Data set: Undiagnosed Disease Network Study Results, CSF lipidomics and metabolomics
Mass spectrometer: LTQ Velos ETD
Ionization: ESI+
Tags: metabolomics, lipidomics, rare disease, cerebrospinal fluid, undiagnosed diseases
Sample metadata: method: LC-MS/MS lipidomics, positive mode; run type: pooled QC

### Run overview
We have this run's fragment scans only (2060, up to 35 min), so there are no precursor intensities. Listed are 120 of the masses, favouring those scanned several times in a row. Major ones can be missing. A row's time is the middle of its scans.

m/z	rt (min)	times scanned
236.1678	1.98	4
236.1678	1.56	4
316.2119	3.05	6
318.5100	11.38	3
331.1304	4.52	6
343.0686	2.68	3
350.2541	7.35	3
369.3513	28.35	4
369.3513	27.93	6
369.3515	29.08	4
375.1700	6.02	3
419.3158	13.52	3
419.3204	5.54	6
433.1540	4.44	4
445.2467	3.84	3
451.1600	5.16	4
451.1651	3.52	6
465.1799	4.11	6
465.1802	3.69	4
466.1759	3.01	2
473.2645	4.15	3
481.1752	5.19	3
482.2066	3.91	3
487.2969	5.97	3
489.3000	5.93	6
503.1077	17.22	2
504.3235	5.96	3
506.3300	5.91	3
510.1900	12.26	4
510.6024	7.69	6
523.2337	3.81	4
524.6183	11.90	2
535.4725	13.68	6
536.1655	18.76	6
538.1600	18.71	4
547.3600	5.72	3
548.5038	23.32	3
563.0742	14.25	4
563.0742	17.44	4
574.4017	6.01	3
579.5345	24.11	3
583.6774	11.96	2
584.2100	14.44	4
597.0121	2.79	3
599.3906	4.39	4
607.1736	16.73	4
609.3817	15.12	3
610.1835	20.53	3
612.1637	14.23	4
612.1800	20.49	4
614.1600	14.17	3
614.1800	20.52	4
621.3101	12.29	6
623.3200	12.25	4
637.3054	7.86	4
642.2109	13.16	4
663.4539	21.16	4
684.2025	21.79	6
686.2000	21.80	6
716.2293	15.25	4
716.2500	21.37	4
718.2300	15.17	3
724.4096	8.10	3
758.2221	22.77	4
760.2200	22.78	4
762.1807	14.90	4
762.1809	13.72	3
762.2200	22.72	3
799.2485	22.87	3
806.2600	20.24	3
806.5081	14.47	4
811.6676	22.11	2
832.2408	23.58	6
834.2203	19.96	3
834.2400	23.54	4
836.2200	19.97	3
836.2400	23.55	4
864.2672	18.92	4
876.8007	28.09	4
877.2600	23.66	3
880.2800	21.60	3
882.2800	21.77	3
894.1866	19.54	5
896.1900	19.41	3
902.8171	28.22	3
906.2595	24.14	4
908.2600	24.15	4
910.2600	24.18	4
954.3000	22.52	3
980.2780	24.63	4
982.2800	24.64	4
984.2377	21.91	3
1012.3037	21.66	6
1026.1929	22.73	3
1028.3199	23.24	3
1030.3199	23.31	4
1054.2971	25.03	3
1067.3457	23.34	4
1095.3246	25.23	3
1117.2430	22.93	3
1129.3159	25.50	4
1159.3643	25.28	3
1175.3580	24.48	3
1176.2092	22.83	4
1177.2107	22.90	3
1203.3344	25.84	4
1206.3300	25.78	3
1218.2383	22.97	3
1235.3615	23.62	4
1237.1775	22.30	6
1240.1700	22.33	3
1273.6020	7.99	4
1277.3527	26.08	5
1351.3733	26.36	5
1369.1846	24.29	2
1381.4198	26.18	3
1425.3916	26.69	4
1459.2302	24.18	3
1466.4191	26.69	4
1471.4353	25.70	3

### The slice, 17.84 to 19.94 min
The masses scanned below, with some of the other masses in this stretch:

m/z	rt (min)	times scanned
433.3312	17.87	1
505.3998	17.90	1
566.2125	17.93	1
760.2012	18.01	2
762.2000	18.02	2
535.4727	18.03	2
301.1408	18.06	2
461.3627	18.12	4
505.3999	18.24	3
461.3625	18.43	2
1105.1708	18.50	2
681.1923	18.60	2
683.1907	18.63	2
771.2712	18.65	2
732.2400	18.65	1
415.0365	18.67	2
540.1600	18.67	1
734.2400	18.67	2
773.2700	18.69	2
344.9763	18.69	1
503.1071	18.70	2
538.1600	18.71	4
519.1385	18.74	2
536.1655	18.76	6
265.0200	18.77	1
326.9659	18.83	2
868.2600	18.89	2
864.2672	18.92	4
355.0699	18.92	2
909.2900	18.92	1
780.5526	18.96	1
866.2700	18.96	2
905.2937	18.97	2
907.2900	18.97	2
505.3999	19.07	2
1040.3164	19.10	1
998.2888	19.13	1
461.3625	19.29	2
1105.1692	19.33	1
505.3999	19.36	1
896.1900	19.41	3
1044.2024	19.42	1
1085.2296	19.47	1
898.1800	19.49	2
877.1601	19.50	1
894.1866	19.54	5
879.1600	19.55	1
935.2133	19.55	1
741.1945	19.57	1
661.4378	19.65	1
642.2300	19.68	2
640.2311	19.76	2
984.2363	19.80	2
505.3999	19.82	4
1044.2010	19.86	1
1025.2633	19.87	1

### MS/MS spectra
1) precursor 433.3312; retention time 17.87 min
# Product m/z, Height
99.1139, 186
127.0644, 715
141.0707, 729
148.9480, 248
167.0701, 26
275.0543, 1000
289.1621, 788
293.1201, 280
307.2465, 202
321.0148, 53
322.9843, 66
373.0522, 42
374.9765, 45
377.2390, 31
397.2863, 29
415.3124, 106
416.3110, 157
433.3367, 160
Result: Ion formula probably C27H45O4+. A better scan would help confirm this. Much of the strong signal is not assigned to this ion.

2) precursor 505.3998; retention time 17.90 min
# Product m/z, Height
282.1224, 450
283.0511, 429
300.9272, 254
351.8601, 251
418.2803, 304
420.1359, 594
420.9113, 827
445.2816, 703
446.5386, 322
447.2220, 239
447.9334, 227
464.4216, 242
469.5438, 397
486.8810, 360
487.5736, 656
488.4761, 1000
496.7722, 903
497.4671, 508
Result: Ion formula probably C30H53N2O4+. A better scan would help confirm this. Much of the strong signal is not assigned to this ion.

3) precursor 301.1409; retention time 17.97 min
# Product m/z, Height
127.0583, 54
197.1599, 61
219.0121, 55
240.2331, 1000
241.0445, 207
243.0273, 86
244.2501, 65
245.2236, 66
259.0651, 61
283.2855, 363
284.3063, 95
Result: The ion is C16H22NaO4+. Another ion of the same compound would help confirm this.

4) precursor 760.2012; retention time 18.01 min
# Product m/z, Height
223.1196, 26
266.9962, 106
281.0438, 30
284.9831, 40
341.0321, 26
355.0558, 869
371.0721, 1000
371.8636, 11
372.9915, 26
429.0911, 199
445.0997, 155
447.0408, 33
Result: Likely siloxane background ion. A better scan would help confirm this. Estimated probability 0.93.

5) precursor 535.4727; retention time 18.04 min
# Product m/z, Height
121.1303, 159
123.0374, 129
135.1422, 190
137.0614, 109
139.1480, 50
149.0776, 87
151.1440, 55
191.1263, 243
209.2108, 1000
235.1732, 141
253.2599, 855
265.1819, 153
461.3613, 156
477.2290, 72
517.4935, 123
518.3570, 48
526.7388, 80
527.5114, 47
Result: The ion is C34H63O4+. A better scan would help confirm this.

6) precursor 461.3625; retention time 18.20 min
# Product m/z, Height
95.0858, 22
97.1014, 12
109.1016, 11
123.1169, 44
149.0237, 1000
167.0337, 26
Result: The ion is C29H49O4+. Estimated probability 0.99. Likely class: Benzene and substituted derivatives.
Fragment ions:
- 123.1169 = C9H15+
- 149.0237 = C8H5O3+

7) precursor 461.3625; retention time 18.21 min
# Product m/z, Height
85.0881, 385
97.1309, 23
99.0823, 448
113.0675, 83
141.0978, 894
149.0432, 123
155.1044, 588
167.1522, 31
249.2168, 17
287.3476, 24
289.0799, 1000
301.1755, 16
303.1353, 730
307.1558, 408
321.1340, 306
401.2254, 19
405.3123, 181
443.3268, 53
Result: The ion is C29H49O4+. A better scan would help confirm this. Much of the strong signal is not assigned to this ion.

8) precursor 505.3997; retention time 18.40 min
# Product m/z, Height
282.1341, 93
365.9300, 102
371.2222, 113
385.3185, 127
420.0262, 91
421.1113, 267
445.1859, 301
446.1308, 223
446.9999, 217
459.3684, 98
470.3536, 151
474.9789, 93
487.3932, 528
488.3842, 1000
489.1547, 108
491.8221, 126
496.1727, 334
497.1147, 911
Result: Ion formula probably C30H53N2O4+. A better scan would help confirm this. Much of the strong signal is not assigned to this ion.

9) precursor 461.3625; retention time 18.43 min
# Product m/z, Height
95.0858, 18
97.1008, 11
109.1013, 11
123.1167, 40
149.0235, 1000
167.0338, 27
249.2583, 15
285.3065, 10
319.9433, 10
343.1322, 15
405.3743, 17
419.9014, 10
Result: The ion is C29H49O4+. Estimated probability 0.99. Likely class: Benzene and substituted derivatives.
Fragment ions:
- 149.0235 = C8H5O3+

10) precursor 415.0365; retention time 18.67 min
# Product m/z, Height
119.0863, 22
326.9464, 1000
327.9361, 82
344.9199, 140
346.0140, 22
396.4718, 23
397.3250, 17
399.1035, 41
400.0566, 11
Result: Likely inorganic or metal-containing ion. A better scan would help confirm this. Estimated probability 0.78.

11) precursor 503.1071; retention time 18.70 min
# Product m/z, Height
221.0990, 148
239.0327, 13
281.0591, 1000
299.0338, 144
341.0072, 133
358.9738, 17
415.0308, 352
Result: Likely siloxane background ion. A better scan would help confirm this. Estimated probability 0.93.

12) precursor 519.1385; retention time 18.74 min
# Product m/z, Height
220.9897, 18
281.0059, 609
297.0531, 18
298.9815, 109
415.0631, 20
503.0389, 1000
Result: Likely siloxane background ion. A better scan would help confirm this. Estimated probability 0.93.

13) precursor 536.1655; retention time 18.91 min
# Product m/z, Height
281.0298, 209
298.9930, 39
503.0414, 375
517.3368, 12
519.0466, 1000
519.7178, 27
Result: Likely siloxane background ion. A better scan would help confirm this. Estimated probability 0.93.

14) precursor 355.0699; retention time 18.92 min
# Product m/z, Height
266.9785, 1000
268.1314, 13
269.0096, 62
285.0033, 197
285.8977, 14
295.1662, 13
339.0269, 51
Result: Likely inorganic or metal-containing ion. A better scan would help confirm this. Estimated probability 0.78.

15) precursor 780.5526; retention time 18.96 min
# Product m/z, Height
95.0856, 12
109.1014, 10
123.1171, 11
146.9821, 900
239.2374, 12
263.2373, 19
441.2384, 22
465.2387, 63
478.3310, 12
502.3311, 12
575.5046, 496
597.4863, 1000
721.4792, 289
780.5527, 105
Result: C42H80NNaO8P+; most likely C42H80NO8P as [M+Na]+. No structure assigned. Estimated probability 0.83. Likely class: Glycerophospholipids.
Fragment ions:
- 146.9821 = C2H5NaO4P+
- 465.2387 = C23H39NaO6P+
- 575.5046 = C37H67O4+
- 721.4792 = C39H71NaO8P+ (C3H9N lost)
- 780.5527 = C42H80NNaO8P+ precursor

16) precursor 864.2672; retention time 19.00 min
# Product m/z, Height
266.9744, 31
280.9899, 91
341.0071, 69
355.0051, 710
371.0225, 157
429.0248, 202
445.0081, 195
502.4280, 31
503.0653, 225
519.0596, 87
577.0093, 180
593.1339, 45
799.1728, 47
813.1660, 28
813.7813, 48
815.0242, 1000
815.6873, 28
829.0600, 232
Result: Likely siloxane background ion. A better scan would help confirm this. Estimated probability 0.93.

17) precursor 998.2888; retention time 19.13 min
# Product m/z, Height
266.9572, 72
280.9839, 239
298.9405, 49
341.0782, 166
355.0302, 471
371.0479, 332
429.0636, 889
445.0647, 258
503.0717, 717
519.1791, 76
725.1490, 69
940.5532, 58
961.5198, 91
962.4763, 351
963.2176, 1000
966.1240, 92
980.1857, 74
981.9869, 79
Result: Likely siloxane background ion. A better scan would help confirm this. Estimated probability 0.93.

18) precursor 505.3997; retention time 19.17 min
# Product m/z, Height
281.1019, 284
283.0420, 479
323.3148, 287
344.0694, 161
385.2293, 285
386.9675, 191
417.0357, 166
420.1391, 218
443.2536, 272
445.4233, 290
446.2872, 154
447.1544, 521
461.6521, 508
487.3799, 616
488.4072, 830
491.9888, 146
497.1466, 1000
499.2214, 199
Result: Ion formula probably C30H53N2O4+. A better scan would help confirm this. Much of the strong signal is not assigned to this ion.

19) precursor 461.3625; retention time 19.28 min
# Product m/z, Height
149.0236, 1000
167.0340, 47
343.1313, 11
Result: C29H49O4+; most likely C29H48O4 as [M+H]+. No structure assigned. Estimated probability 0.97. Likely class: Benzene and substituted derivatives.
Fragment ions:
- 149.0236 = C8H5O3+
- 167.0340 = C8H7O4+
Ranked candidates for C29H48O4 [M+H]+:
- 1-O-decyl 2-O-undecyl benzene-1,2-dicarboxylate, CCCCCCCCCCCOC(=O)c1ccccc1C(=O)OCCCCCCCCCC, p=0.25
- 2-henicosoxycarbonylbenzoic acid, CCCCCCCCCCCCCCCCCCCCCOC(=O)c1ccccc1C(=O)O, p=0.20
- something else, p=0.55

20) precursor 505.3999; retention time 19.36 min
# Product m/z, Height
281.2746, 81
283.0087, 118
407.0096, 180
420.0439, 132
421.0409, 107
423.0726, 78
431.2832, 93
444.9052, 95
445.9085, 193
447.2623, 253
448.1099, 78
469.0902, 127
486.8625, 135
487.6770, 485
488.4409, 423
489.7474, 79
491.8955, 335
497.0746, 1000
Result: Ion formula probably C30H53N2O4+. A better scan would help confirm this.

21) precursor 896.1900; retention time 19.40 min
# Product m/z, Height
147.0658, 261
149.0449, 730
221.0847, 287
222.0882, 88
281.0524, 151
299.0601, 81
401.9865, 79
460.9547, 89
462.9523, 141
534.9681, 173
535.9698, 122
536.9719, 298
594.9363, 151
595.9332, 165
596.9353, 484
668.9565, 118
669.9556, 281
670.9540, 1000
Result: Small ions: 149.0449 C5H9O5+, 147.0658 C6H11O4+.

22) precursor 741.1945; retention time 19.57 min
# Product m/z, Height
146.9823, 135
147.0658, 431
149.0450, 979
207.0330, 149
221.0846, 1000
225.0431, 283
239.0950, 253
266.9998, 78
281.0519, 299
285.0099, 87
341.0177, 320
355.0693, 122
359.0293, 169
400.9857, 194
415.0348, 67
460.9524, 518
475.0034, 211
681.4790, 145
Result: Small ions: 149.0450 C5H9O5+, 147.0658 C6H11O4+.

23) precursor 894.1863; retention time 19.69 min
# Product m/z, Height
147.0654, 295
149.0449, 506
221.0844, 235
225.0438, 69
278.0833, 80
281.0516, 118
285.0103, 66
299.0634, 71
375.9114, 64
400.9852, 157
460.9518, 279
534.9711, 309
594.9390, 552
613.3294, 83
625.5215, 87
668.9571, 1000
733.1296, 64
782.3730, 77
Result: Small ions: 149.0449 C5H9O5+, 147.0654 C6H11O4+.

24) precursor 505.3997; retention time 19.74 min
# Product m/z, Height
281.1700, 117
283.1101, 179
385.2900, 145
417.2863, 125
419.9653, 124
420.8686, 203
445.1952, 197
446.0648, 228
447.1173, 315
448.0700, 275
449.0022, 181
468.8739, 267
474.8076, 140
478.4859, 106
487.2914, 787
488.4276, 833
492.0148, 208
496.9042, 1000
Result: Ion formula probably C30H53N2O4+. A better scan would help confirm this.

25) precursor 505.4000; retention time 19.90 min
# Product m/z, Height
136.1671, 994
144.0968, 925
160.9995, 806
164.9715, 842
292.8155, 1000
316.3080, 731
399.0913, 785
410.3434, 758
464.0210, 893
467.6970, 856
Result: Ion formula probably C30H53N2O4+. A better scan would help confirm this.

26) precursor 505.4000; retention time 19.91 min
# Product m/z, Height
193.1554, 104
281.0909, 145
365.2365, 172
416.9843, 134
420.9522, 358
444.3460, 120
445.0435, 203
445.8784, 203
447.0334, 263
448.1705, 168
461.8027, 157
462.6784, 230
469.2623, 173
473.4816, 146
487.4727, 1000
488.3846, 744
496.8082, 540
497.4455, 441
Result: Ion formula probably C30H53N2O4+. A better scan would help confirm this.

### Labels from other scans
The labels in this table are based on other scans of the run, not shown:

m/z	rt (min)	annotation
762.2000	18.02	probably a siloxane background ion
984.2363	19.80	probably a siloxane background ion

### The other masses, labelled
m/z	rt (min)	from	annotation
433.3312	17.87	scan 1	tentatively C27H45O4+ (the spectrum may be mixed)
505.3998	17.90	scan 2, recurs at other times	tentatively C30H53N2O4+ (the spectrum may be mixed) (perhaps background, or a peak's tail)
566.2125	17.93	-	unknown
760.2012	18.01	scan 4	probably a siloxane background ion
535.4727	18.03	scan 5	probably C34H63O4+
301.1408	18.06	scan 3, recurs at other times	probably C16H22NaO4+ (perhaps background, or a peak's tail)
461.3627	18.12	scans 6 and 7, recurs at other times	C29H49O4+ (perhaps background, or a peak's tail)
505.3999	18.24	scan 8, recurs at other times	tentatively C30H53N2O4+ (the spectrum may be mixed) (perhaps background, or a peak's tail)
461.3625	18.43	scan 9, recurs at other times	C29H49O4+ (perhaps background, or a peak's tail)
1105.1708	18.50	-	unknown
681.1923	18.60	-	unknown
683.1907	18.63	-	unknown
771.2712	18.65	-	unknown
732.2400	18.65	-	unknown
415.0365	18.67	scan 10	probably an inorganic or metal-containing ion
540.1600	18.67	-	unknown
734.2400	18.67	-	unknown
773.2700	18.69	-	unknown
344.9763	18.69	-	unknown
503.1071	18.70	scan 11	probably a siloxane background ion
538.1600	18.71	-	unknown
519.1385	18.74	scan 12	probably a siloxane background ion
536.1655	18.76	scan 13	probably a siloxane background ion
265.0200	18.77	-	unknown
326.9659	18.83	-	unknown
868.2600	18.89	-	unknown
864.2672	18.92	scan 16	probably a siloxane background ion
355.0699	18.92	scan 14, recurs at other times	probably an inorganic or metal-containing ion (perhaps background, or a peak's tail)
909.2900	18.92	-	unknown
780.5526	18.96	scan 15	probably C42H80NO8P [M+Na]+
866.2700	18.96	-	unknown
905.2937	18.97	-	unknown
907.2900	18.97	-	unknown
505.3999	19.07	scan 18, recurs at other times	tentatively C30H53N2O4+ (the spectrum may be mixed) (perhaps background, or a peak's tail)
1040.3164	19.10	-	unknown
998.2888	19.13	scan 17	probably a siloxane background ion
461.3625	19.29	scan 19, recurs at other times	probably C29H48O4 [M+H]+ (perhaps background, or a peak's tail)
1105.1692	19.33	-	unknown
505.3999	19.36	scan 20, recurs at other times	tentatively C30H53N2O4+ (perhaps background, or a peak's tail)
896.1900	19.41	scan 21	unknown
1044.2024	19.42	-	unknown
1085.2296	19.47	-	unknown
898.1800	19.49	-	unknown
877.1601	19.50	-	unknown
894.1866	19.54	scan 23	unknown
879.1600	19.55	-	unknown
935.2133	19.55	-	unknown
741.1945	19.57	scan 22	unknown
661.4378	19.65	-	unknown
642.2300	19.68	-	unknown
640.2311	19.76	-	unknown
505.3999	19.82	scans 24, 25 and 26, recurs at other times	tentatively C30H53N2O4+ (perhaps background, or a peak's tail)
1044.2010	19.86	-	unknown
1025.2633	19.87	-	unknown